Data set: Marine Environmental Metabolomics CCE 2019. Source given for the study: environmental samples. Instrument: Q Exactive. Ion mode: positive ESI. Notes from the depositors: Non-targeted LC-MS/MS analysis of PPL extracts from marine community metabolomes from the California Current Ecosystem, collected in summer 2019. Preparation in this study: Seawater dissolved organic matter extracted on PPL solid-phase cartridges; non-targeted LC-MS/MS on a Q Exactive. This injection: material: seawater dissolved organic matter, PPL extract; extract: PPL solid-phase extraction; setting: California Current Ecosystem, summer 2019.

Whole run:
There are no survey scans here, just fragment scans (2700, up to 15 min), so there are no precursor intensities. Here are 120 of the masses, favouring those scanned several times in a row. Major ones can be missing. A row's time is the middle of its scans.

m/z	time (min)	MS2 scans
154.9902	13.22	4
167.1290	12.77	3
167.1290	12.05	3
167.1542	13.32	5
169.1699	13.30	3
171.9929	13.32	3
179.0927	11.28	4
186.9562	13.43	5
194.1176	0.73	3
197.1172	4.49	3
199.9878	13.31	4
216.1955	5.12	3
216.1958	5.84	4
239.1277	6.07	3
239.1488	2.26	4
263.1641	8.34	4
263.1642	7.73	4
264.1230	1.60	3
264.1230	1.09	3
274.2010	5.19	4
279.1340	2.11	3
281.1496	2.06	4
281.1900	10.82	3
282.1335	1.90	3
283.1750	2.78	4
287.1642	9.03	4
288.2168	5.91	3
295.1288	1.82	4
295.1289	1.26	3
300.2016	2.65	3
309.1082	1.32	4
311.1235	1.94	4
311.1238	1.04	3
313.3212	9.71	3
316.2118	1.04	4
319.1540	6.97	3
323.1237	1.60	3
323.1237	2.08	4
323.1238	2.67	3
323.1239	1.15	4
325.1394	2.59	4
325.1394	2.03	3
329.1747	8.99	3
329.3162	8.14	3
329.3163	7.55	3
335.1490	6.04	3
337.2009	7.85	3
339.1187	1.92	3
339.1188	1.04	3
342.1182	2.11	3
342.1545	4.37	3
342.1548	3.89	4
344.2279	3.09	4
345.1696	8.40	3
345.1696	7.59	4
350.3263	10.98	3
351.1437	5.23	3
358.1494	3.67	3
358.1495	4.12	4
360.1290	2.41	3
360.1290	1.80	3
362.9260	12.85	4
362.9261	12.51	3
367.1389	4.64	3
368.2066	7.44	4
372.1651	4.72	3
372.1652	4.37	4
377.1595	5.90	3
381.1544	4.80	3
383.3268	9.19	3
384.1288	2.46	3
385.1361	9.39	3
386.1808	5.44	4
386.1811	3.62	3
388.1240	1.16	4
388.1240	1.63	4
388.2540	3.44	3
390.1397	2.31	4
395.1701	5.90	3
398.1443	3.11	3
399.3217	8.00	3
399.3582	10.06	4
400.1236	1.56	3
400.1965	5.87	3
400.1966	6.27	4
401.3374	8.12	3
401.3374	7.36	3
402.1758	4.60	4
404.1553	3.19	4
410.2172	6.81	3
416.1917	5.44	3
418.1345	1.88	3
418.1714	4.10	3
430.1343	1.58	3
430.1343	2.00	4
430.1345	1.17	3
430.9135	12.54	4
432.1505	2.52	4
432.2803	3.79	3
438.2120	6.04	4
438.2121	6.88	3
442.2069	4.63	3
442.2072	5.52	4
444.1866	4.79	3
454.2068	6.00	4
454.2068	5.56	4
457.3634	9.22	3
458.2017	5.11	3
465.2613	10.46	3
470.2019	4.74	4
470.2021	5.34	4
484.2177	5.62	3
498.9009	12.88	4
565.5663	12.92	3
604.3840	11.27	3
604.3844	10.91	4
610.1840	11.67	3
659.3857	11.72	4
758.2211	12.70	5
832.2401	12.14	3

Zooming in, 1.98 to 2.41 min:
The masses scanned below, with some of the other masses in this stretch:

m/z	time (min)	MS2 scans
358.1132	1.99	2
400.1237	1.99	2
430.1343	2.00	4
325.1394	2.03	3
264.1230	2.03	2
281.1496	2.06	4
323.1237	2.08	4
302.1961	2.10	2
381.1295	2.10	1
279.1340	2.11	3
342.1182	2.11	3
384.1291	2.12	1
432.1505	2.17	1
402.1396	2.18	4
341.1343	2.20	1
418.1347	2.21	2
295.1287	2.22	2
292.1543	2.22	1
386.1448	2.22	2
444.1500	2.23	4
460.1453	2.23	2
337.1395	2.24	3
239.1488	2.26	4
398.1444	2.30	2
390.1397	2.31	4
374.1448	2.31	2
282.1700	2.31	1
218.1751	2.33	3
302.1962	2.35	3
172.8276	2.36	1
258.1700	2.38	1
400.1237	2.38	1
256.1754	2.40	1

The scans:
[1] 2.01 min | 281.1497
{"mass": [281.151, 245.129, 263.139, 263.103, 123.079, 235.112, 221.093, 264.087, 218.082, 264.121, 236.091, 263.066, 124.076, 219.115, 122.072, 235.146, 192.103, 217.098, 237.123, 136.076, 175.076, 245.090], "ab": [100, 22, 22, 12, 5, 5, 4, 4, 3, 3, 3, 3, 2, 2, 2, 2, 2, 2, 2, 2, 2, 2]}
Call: The ion is C14H21N2O4+.
Structure candidates for C14H20N2O4 [M+H]+, most likely first: 15% NCCCC(NC(Cc1ccccc1)C(=O)O)C(=O)O; 9% 2,5-bis(propylamino)terephthalic acid, CCCNc1cc(C(=O)O)c(NCCC)cc1C(=O)O; 76% other
Assigned peaks: 124.076 C7H10NO+; 136.076 C8H10NO+; 175.076 C11H11O2+; 192.103 C11H14NO2+ (C3H7NO2 lost); 217.098 C12H13N2O2+; 218.082 C12H12NO3+; 221.093 C11H13N2O3+ (C3H8O lost); 237.123 C12H17N2O3+ (C2H4O lost); 245.129 C14H17N2O2+ (2 H2O lost); 263.139 C14H19N2O3+ (H2O lost); 281.151 C14H21N2O4+ precursor

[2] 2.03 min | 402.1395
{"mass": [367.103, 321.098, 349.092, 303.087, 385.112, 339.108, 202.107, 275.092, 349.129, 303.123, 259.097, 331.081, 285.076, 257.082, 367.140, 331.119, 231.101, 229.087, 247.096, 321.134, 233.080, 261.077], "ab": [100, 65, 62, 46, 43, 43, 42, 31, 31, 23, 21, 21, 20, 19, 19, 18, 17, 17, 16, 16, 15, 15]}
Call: The ion is C17H24NO10+.
Assigned peaks: 202.107 C9H16NO4+; 229.087 C14H13O3+; 257.082 C15H13O4+; 259.097 C15H15O4+; 261.077 C14H13O5+; 275.092 C15H15O5+; 285.076 C16H13O5+; 303.087 C16H15O6+; 321.098 C16H17O7+; 339.108 C16H19O8+ (CH5NO2 lost); 349.092 C17H17O8+ (2 H2O + NH3 lost); 367.103 C17H19O9+ (H2O + NH3 lost)

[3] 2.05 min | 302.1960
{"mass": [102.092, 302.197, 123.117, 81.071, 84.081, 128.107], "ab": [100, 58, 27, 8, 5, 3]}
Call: C15H28NO5+; most likely C15H27NO5 as [M+H]+. No structure assigned.
Structure candidates for C15H27NO5 [M+H]+, most likely first: 56% CC1(C)CC(OC(=O)CCC(=O)O)CC(C)(C)N1CCO; 5% CC1(C)CC(O)CC(C)(C)N1CCOC(=O)CCC(=O)O; 4% CCON1C(C)(C)CC(OC(=O)CCC(=O)O)CC1(C)C; 3% CC(O)N1C(C)(C)CC(OC(=O)CCC(=O)O)CC1(C)C; 32% other
Assigned peaks: 81.071 C6H9+; 84.081 C5H10N+; 102.092 C5H12NO+; 123.117 C9H15+; 302.197 C15H28NO5+ precursor

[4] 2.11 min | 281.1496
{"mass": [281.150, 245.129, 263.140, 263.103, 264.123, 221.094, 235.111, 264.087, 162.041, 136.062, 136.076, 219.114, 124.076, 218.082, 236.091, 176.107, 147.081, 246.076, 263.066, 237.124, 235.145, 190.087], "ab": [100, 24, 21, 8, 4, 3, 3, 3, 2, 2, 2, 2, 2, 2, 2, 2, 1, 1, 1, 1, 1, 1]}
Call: The ion is C14H21N2O4+.
Structure candidates for C14H20N2O4 [M+H]+, most likely first: 15% NCCCC(NC(Cc1ccccc1)C(=O)O)C(=O)O; 9% 2,5-bis(propylamino)terephthalic acid, CCCNc1cc(C(=O)O)c(NCCC)cc1C(=O)O; 76% other
Assigned peaks: 124.076 C7H10NO+; 136.076 C8H10NO+; 147.081 C10H11O+; 176.107 C11H14NO+; 190.087 C11H12NO2+ (C3H9NO2 lost); 218.082 C12H12NO3+; 219.114 C12H15N2O2+ (C2H6O2 lost); 235.145 C13H19N2O2+ (CH2O2 lost); 237.124 C12H17N2O3+ (C2H4O lost); 245.129 C14H17N2O2+ (2 H2O lost); 263.140 C14H19N2O3+ (H2O lost); 281.150 C14H21N2O4+ precursor

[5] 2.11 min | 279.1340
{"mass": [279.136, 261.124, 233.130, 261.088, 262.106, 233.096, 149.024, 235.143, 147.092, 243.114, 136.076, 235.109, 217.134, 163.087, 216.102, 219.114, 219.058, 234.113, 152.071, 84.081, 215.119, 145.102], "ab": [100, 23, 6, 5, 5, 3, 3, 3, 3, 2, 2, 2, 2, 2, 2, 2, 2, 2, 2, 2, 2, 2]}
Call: The ion is C14H19N2O4+.
Assigned peaks: 84.081 C5H10N+; 136.076 C8H10NO+; 147.092 C9H11N2+; 149.024 C8H5O3+; 152.071 C8H10NO2+; 163.087 C9H11N2O+; 215.119 C13H15N2O+ (CH2O2 + H2O lost); 216.102 C13H14NO2+ (CH5NO2 lost); 217.134 C13H17N2O+ (CH2O3 lost); 219.114 C12H15N2O2+ (C2H4O2 lost); 233.130 C13H17N2O2+ (CH2O2 lost); 234.113 C13H16NO3+ (CH3NO lost); 235.109 C12H15N2O3+ (C2H4O lost); 243.114 C14H15N2O2+ (2 H2O lost); 261.124 C14H17N2O3+ (H2O lost); 279.136 C14H19N2O4+ precursor

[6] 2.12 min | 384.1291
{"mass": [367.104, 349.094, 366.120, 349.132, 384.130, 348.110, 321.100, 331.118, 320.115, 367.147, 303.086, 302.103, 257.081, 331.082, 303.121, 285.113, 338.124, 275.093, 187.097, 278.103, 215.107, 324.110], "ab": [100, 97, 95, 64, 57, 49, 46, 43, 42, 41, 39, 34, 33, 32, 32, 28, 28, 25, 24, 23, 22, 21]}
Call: Best ion formula, uncertain: C17H22NO9+.
Assigned peaks: 187.097 C9H15O4+; 215.107 C14H15O2+; 257.081 C15H13O4+; 275.093 C15H15O5+; 278.103 C14H16NO5+; 302.103 C16H16NO5+; 320.115 C16H18NO6+ (CH2O2 + H2O lost); 324.110 C15H18NO7+ (C2H4O2 lost); 331.082 C17H15O7+ (2 H2O + NH3 lost); 338.124 C16H20NO7+ (CH2O2 lost); 348.110 C17H18NO7+ (2 H2O lost); 349.094 C17H17O8+ (H2O + NH3 lost); 366.120 C17H20NO8+ (H2O lost); 367.104 C17H19O9+ (NH3 lost); 384.130 C17H22NO9+ precursor

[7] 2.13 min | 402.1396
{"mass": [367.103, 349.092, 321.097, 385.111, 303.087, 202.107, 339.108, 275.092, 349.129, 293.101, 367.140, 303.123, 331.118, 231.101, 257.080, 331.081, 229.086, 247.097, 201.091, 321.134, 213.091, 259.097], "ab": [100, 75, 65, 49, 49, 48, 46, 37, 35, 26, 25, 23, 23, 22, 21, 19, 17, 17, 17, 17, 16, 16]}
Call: The ion is C17H24NO10+.
Assigned peaks: 201.091 C13H13O2+; 202.107 C9H16NO4+; 229.086 C14H13O3+; 247.097 C14H15O4+; 259.097 C15H15O4+; 275.092 C15H15O5+; 303.087 C16H15O6+; 321.097 C16H17O7+; 339.108 C16H19O8+ (CH5NO2 lost); 349.092 C17H17O8+ (2 H2O + NH3 lost); 367.103 C17H19O9+ (H2O + NH3 lost)

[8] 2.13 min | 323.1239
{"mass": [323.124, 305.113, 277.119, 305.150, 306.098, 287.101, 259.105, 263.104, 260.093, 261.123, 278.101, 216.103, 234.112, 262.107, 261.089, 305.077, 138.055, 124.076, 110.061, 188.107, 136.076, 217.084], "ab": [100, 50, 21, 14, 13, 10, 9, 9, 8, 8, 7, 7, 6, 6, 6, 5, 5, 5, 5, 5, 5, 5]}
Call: The ion is C15H19N2O6+.
Assigned peaks: 110.061 C6H8NO+; 124.076 C7H10NO+; 136.076 C8H10NO+; 138.055 C7H8NO2+; 188.107 C12H14NO+; 216.103 C13H14NO2+; 259.105 C11H17NO6+•; 260.093 C14H14NO4+ (CH5NO2 lost); 261.089 C13H13N2O4+ (C2H6O2 lost); 261.123 C14H17N2O3+ (CH2O3 lost); 263.104 C13H15N2O4+ (C2H4O2 lost); 277.119 C14H17N2O4+ (CH2O2 lost); 305.113 C15H17N2O5+ (H2O lost); 306.098 C15H16NO6+ (NH3 lost); 323.124 C15H19N2O6+ precursor

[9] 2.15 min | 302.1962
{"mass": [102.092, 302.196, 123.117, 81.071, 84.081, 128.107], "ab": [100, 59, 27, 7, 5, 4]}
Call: C15H28NO5+; most likely C15H27NO5 as [M+H]+. No structure assigned.
Structure candidates for C15H27NO5 [M+H]+, most likely first: 56% CC1(C)CC(OC(=O)CCC(=O)O)CC(C)(C)N1CCO; 5% CC1(C)CC(O)CC(C)(C)N1CCOC(=O)CCC(=O)O; 4% CCON1C(C)(C)CC(OC(=O)CCC(=O)O)CC1(C)C; 3% CC(O)N1C(C)(C)CC(OC(=O)CCC(=O)O)CC1(C)C; 32% other
Assigned peaks: 81.071 C6H9+; 84.081 C5H10N+; 102.092 C5H12NO+; 123.117 C9H15+; 302.196 C15H28NO5+ precursor

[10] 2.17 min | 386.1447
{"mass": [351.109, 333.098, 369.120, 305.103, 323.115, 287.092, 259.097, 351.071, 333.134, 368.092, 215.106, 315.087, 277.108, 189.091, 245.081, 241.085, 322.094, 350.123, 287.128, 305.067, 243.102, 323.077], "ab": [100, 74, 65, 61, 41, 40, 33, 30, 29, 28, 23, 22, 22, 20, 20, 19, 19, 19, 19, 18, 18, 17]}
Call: C17H24NO9+; most likely C17H20O9 as [M+NH4]+. No structure assigned.
Assigned peaks: 189.091 C12H13O2+; 243.102 C15H15O3+; 259.097 C15H15O4+; 277.108 C15H17O5+; 287.092 C16H15O5+; 305.067 C15H13O7+; 305.103 C16H17O6+; 315.087 C17H15O6+; 322.094 C15H16NO7+; 323.077 C15H15O8+; 333.098 C17H17O7+ (2 H2O + NH3 lost); 351.109 C17H19O8+ (H2O + NH3 lost); 369.120 C17H21O9+ (NH3 lost)

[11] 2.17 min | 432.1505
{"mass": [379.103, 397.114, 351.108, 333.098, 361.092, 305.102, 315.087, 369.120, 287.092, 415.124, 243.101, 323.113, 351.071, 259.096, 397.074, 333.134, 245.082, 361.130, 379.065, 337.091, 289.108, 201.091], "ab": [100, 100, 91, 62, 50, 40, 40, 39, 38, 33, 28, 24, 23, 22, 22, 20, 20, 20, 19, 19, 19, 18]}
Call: C18H26NO11+; most likely C18H22O11 as [M+NH4]+. No structure assigned.
Assigned peaks: 201.091 C13H13O2+; 287.092 C16H15O5+; 289.108 C16H17O5+; 305.102 C16H17O6+; 315.087 C17H15O6+; 323.113 C16H19O7+; 333.098 C17H17O7+; 351.108 C17H19O8+; 361.092 C18H17O8+; 369.120 C17H21O9+ (CH5NO2 lost); 379.103 C18H19O9+ (2 H2O + NH3 lost); 397.114 C18H21O10+ (H2O + NH3 lost); 415.124 C18H23O11+ (NH3 lost)

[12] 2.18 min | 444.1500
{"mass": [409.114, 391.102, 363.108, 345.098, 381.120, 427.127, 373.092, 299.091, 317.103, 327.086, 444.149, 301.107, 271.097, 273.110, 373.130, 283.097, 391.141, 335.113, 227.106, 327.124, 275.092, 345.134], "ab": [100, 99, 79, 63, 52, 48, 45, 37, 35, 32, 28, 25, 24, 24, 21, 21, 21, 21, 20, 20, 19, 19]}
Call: C19H26NO11+; most likely C19H22O11 as [M+NH4]+. No structure assigned.
Assigned peaks: 271.097 C16H15O4+; 275.092 C15H15O5+; 283.097 C17H15O4+; 317.103 C17H17O6+; 335.113 C17H19O7+; 345.098 C18H17O7+; 363.108 C18H19O8+; 381.120 C18H21O9+ (CH5NO2 lost); 409.114 C19H21O10+ (H2O + NH3 lost); 444.149 C19H26NO11+ precursor

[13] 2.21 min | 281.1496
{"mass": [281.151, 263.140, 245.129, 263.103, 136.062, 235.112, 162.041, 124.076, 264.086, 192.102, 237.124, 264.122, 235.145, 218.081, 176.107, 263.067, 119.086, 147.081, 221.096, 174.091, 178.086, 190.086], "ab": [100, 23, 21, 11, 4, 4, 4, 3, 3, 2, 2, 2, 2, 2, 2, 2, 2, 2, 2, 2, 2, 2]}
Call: The ion is C14H21N2O4+.
Assigned peaks: 119.086 C9H11+; 124.076 C7H10NO+; 147.081 C10H11O+; 174.091 C11H12NO+; 176.107 C11H14NO+; 178.086 C10H12NO2+; 190.086 C11H12NO2+ (C3H9NO2 lost); 192.102 C11H14NO2+ (C3H7NO2 lost); 235.145 C13H19N2O2+ (CH2O2 lost); 237.124 C12H17N2O3+ (C2H4O lost); 245.129 C14H17N2O2+ (2 H2O lost); 263.140 C14H19N2O3+ (H2O lost); 281.151 C14H21N2O4+ precursor

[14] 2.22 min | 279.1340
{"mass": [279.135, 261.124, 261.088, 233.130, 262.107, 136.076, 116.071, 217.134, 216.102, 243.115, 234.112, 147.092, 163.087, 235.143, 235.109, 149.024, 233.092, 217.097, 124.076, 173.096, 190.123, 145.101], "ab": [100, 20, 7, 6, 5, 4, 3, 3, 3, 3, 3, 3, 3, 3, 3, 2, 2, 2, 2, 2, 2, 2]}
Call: The ion is C14H19N2O4+.
Assigned peaks: 116.071 C5H10NO2+; 124.076 C7H10NO+; 136.076 C8H10NO+; 147.092 C9H11N2+; 149.024 C8H5O3+; 163.087 C9H11N2O+; 173.096 C12H13O+; 190.123 C12H16NO+ (C2H3NO3 lost); 216.102 C13H14NO2+ (CH5NO2 lost); 217.097 C12H13N2O2+ (C2H6O2 lost); 217.134 C13H17N2O+ (CH2O3 lost); 235.109 C12H15N2O3+ (C2H4O lost); 243.115 C14H15N2O2+ (2 H2O lost); 261.124 C14H17N2O3+ (H2O lost); 279.135 C14H19N2O4+ precursor

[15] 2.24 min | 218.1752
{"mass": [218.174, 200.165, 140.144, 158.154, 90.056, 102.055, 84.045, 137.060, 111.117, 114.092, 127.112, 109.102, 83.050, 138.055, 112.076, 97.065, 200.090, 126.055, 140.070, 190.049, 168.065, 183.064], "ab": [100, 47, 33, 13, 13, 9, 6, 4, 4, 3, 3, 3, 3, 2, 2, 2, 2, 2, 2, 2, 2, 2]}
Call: C11H24NO3+; most likely C11H23NO3 as [M+H]+. No structure assigned. Class: Carboxylic acids and derivatives.
Assigned peaks: 83.050 C5H7O+; 84.045 C4H6NO+; 90.056 C3H8NO2+; 97.065 C6H9O+; 102.055 C4H8NO2+; 109.102 C8H13+; 111.117 C8H15+; 112.076 C6H10NO+; 114.092 C6H12NO+; 127.112 C8H15O+ (C3H9NO2 lost); 140.144 C9H18N+ (C2H6O3 lost); 158.154 C9H20NO+ (C2H4O2 lost); 200.165 C11H22NO2+ (H2O lost); 218.174 C11H24NO3+ precursor

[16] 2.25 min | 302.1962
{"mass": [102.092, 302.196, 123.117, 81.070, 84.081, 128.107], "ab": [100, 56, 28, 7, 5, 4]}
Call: C15H28NO5+; most likely C15H27NO5 as [M+H]+. No structure assigned.
Structure candidates for C15H27NO5 [M+H]+, most likely first: 56% CC1(C)CC(OC(=O)CCC(=O)O)CC(C)(C)N1CCO; 5% CC1(C)CC(O)CC(C)(C)N1CCOC(=O)CCC(=O)O; 4% CCON1C(C)(C)CC(OC(=O)CCC(=O)O)CC1(C)C; 3% CC(O)N1C(C)(C)CC(OC(=O)CCC(=O)O)CC1(C)C; 32% other
Assigned peaks: 81.070 C6H9+; 84.081 C5H10N+; 102.092 C5H12NO+; 123.117 C9H15+; 302.196 C15H28NO5+ precursor

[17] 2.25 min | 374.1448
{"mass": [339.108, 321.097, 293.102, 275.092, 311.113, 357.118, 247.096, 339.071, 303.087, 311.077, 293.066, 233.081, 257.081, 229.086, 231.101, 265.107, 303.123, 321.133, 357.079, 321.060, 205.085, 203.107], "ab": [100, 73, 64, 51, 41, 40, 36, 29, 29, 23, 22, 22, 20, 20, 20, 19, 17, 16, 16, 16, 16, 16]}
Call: C16H24NO9+; most likely C16H20O9 as [M+NH4]+. No structure assigned.
Assigned peaks: 203.107 C13H15O2+; 247.096 C14H15O4+; 257.081 C15H13O4+; 265.107 C14H17O5+; 275.092 C15H15O5+; 293.066 C14H13O7+; 293.102 C15H17O6+; 303.087 C16H15O6+; 311.077 C14H15O8+; 311.113 C15H19O7+ (CH5NO2 lost); 321.097 C16H17O7+ (2 H2O + NH3 lost); 339.108 C16H19O8+ (H2O + NH3 lost); 357.118 C16H21O9+ (NH3 lost)

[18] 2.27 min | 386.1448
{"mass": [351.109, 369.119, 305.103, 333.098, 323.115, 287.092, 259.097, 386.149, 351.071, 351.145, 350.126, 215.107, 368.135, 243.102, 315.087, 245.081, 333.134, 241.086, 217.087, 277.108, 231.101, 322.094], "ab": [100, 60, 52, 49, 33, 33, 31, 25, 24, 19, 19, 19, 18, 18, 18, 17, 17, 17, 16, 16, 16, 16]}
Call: The ion is C17H24NO9+.
Assigned peaks: 215.107 C14H15O2+; 217.087 C13H13O3+; 241.086 C15H13O3+; 243.102 C15H15O3+; 245.081 C14H13O4+; 259.097 C15H15O4+; 277.108 C15H17O5+; 287.092 C16H15O5+; 305.103 C16H17O6+; 315.087 C17H15O6+; 322.094 C15H16NO7+; 323.115 C16H19O7+ (CH5NO2 lost); 333.098 C17H17O7+ (2 H2O + NH3 lost); 350.126 C17H20NO7+ (2 H2O lost); 351.109 C17H19O8+ (H2O + NH3 lost); 368.135 C17H22NO8+ (H2O lost); 369.119 C17H21O9+ (NH3 lost); 386.149 C17H24NO9+ precursor

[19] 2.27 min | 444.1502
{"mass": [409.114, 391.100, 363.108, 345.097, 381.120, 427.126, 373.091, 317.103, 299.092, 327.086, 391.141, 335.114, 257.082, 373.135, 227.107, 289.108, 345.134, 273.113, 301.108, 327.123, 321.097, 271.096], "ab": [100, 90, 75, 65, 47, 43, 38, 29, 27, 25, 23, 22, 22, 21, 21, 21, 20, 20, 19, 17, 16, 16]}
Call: C19H26NO11+; most likely C19H22O11 as [M+NH4]+. No structure assigned.
Assigned peaks: 227.107 C15H15O2+; 273.113 C16H17O4+; 289.108 C16H17O5+; 299.092 C17H15O5+; 301.108 C17H17O5+; 317.103 C17H17O6+; 321.097 C16H17O7+; 335.114 C17H19O7+; 345.097 C18H17O7+; 363.108 C18H19O8+; 381.120 C18H21O9+ (CH5NO2 lost); 409.114 C19H21O10+ (H2O + NH3 lost); 427.126 C19H23O11+ (NH3 lost)

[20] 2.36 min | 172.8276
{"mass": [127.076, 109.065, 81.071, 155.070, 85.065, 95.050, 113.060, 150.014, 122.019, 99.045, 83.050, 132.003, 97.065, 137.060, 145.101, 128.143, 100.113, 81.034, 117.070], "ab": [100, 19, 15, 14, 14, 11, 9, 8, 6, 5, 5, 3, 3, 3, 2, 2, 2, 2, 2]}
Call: No annotation.

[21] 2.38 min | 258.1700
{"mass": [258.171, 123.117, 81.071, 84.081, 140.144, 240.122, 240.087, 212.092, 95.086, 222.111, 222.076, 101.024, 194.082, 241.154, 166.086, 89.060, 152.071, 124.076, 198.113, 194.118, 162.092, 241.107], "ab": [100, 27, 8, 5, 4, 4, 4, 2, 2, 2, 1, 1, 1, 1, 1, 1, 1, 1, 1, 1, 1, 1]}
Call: C13H24NO4+; most likely C13H23NO4 as [M+H]+. No structure assigned.
Structure candidates for C13H23NO4 [M+H]+, most likely first: 27% 4-oxo-4-(2,2,6,6-tetramethylpiperidin-4-yl)oxybutanoic acid, CC1(C)CC(OC(=O)CCC(=O)O)CC(C)(C)N1; 73% other
Assigned peaks: 81.071 C6H9+; 84.081 C5H10N+; 89.060 C4H9O2+; 95.086 C7H11+; 101.024 C4H5O3+; 123.117 C9H15+; 140.144 C9H18N+; 258.171 C13H24NO4+ precursor

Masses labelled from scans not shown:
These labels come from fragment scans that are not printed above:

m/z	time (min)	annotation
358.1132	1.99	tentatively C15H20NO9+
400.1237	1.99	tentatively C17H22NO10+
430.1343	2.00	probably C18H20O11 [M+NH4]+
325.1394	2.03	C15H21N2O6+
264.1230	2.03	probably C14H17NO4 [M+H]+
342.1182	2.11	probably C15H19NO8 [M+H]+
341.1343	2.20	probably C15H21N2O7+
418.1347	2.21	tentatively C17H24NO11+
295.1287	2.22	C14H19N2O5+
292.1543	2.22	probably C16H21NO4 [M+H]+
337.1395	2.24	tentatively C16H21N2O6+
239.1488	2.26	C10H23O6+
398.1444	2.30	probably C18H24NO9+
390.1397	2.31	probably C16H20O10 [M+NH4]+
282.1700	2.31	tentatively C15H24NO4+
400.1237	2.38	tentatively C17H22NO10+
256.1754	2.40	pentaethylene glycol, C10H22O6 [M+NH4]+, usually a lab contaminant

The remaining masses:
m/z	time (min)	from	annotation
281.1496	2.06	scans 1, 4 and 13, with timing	probably [M+NH4]+ of the molecule that gives 264.1230 (C14H17NO4)
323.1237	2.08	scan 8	C15H19N2O6+
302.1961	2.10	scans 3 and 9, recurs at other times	probably C15H27NO5 [M+H]+ (perhaps background, or a peak's tail)
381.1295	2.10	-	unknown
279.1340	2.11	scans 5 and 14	C14H19N2O4+
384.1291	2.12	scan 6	tentatively C17H22NO9+
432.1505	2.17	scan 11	probably C18H22O11 [M+NH4]+
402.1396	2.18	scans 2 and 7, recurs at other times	C17H24NO10+ (perhaps background, or a peak's tail)
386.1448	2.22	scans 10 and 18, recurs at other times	probably C17H20O9 [M+NH4]+ (perhaps background, or a peak's tail)
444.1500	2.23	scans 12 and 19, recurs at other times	probably C19H22O11 [M+NH4]+ (perhaps background, or a peak's tail)
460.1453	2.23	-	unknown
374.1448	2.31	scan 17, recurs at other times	probably C16H20O9 [M+NH4]+ (perhaps background, or a peak's tail)
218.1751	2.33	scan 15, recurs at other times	probably C11H23NO3 [M+H]+ (perhaps background, or a peak's tail)
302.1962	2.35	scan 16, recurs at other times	probably C15H27NO5 [M+H]+ (perhaps background, or a peak's tail)
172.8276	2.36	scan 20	unknown
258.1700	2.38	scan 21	probably C13H23NO4 [M+H]+

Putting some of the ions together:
- At 2.03 min, 2 masses probably come from one molecule, C14H17NO4: 264.1230 [M+H]+ and 281.1496 [M+NH4]+.